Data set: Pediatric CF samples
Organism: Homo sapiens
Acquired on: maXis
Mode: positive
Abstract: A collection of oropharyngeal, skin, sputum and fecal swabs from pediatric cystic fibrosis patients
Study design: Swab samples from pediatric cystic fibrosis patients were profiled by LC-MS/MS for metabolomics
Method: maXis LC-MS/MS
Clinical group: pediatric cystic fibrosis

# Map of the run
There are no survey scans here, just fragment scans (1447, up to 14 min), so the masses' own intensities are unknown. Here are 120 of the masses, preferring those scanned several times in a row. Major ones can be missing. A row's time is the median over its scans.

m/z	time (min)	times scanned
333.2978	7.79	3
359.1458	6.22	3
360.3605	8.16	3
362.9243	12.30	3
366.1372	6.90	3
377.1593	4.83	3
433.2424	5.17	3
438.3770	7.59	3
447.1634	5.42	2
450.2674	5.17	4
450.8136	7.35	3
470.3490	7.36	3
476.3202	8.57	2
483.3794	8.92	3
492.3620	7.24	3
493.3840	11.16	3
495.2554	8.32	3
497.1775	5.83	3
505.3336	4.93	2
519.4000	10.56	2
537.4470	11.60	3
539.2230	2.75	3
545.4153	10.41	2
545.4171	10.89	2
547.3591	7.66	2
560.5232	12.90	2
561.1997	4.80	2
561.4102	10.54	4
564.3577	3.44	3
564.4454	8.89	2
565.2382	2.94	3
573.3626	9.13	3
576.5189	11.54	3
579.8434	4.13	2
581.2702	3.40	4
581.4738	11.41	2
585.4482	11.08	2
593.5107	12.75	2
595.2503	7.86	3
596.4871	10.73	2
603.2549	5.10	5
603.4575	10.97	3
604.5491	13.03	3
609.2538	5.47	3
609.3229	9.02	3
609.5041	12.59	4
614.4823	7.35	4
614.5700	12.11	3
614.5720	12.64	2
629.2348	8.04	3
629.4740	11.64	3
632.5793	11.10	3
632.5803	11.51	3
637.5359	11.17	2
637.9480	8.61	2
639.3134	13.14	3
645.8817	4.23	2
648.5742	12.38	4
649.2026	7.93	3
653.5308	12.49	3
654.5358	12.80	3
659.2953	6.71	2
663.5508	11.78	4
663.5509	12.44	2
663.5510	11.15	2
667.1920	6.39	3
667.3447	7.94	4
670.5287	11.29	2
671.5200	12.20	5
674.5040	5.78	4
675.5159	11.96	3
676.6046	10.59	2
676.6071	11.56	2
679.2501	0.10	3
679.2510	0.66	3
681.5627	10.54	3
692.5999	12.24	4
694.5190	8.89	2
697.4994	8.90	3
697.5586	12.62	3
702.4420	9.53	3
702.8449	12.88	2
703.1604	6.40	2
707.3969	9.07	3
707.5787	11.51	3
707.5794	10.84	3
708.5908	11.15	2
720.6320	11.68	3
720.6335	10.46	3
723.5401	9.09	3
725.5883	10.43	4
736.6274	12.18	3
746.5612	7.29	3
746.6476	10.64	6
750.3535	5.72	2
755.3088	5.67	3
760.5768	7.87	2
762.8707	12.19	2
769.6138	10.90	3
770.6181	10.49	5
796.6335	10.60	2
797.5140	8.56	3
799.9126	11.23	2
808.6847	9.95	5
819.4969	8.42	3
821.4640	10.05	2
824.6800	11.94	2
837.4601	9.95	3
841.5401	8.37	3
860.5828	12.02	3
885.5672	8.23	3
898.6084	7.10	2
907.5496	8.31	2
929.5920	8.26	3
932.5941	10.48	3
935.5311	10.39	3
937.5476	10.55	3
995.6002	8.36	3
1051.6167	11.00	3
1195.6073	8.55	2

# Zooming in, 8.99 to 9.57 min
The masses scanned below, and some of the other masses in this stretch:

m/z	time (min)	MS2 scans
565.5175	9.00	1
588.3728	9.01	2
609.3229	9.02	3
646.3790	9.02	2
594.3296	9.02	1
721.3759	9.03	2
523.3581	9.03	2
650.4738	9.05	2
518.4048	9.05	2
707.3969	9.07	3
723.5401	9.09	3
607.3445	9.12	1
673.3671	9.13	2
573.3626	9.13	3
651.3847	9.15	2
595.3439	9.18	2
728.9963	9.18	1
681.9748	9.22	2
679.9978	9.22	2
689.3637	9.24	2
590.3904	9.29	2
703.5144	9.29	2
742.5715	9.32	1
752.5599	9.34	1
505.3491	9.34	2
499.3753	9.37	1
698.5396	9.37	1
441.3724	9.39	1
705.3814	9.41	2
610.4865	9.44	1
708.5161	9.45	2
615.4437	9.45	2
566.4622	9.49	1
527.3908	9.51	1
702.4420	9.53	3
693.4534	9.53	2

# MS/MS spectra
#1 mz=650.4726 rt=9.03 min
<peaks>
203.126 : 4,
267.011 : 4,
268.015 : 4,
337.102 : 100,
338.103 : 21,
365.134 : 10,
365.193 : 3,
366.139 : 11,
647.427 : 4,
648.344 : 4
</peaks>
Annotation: Best ion formula, uncertain: C34H69NO8P+. A better scan would help confirm this. Estimated probability 0.79.
Peak assignments:
  337.102 C13H22O8P+

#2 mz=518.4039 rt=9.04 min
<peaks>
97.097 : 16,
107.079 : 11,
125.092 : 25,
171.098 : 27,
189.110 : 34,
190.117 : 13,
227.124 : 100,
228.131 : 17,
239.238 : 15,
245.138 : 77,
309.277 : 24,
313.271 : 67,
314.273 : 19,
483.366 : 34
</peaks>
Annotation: Best ion formula, uncertain: C28H56NO7+. A better scan would help confirm this. Some main peaks are unassigned, so the spectrum may be mixed.

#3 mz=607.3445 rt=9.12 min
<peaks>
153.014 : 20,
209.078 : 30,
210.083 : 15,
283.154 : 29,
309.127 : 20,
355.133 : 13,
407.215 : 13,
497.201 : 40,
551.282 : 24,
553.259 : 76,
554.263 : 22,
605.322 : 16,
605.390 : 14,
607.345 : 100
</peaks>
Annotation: Precursor loses C4H8 to 551.282.

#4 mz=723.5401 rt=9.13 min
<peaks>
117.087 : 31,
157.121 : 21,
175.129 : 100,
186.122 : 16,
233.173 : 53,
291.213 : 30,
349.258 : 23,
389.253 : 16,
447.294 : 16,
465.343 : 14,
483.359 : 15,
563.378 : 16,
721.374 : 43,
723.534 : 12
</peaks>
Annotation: Best ion formula, uncertain: C42H75O9+. Another ion of the same compound would help confirm this. Some main peaks are unassigned, so the spectrum may be mixed.

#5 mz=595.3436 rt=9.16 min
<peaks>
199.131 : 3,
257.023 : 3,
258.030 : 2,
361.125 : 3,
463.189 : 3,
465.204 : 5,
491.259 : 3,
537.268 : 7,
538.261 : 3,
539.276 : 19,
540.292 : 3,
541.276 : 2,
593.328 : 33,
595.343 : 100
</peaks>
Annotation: Best ion formula, uncertain: C30H52NaO10+.

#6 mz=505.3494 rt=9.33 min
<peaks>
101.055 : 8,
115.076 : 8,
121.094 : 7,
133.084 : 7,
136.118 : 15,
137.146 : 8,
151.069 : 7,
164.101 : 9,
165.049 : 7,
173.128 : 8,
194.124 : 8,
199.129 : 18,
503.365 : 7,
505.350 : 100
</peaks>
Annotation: Best ion formula, uncertain: C28H50NaO6+. A better scan would help confirm this.

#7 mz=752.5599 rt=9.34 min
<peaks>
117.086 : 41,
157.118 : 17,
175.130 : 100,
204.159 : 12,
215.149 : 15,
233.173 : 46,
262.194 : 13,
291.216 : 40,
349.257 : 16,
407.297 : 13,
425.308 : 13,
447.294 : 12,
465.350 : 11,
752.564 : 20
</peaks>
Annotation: Best ion formula, uncertain: C43H79NO7P+. A better scan would help confirm this.

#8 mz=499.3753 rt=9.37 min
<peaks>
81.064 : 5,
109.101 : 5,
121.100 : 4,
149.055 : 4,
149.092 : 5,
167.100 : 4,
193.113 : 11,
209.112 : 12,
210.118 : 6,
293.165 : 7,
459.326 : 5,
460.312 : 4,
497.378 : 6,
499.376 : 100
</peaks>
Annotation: Best ion formula, uncertain: C30H52NaO4+.

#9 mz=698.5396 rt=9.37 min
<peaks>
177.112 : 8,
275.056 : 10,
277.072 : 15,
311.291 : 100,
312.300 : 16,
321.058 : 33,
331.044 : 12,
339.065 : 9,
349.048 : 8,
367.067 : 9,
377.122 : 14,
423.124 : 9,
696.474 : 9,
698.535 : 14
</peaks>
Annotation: Ion C36H76NO11+, likely [M+NH4]+ of C36H72O11; structure open.

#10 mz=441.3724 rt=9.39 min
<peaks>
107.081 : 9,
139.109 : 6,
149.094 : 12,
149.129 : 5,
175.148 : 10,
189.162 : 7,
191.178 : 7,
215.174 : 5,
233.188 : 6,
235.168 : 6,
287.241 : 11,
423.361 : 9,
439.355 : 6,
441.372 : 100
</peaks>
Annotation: Ion C30H49O2+, likely [M+H]+ of C30H48O2; structure open.

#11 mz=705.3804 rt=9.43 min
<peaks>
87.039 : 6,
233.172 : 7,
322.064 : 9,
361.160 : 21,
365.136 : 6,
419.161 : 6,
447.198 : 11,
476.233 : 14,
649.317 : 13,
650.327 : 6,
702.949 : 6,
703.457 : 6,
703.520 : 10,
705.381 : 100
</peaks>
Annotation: Best ion formula, uncertain: C36H58NaO12+. A better scan would help confirm this.

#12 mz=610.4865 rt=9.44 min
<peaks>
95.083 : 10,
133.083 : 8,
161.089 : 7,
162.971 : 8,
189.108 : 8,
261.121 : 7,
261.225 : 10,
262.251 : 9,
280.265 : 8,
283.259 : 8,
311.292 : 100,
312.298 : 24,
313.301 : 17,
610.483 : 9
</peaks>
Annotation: Ion formula C32H68NO9+; adduct and structure open. A better scan would help confirm this.

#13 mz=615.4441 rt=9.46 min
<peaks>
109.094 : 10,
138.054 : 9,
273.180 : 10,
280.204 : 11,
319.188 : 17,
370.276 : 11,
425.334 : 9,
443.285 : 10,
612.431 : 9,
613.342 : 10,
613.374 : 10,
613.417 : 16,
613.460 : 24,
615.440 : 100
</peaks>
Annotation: Best ion formula, uncertain: C32H64NaO9+. Another ion of the same compound would help confirm this.

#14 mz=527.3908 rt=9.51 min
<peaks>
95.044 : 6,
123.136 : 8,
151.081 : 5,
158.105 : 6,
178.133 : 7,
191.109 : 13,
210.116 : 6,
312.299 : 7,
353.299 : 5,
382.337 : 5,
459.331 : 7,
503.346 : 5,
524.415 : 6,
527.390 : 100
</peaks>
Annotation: Best ion formula, uncertain: C28H56NaO7+. Another ion of the same compound would help confirm this.

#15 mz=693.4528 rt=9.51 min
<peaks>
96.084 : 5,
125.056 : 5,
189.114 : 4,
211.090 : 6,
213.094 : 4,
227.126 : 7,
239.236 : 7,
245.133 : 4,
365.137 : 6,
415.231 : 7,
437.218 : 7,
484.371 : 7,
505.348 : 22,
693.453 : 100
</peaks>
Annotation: Ion formula C37H66NaO10+; adduct and structure open. A better scan would help confirm this.

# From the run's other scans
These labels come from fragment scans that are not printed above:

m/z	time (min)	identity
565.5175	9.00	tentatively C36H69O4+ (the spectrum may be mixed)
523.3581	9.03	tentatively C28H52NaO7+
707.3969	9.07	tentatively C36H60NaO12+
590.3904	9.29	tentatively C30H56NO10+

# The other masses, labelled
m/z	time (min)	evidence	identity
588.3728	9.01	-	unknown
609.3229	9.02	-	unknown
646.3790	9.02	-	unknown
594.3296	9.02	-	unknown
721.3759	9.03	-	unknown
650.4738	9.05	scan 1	tentatively C34H69NO8P+
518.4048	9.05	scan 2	tentatively C28H56NO7+ (the spectrum may be mixed)
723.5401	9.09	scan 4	tentatively C42H75O9+ (the spectrum may be mixed)
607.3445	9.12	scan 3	unknown
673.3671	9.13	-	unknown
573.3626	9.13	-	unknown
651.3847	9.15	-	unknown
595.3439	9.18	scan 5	tentatively C30H52NaO10+
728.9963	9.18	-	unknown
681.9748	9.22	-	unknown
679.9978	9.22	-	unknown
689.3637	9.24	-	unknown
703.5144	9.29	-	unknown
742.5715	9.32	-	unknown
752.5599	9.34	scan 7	tentatively C43H79NO7P+
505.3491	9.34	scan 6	tentatively C28H50NaO6+
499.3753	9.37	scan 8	tentatively C30H52NaO4+
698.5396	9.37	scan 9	probably C36H72O11 [M+NH4]+
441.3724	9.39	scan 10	probably C30H48O2 [M+H]+
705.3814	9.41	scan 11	tentatively C36H58NaO12+
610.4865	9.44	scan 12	probably C32H68NO9+
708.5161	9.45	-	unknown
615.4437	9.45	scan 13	tentatively C32H64NaO9+
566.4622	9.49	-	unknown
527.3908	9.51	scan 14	tentatively C28H56NaO7+
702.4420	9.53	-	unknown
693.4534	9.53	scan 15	probably C37H66NaO10+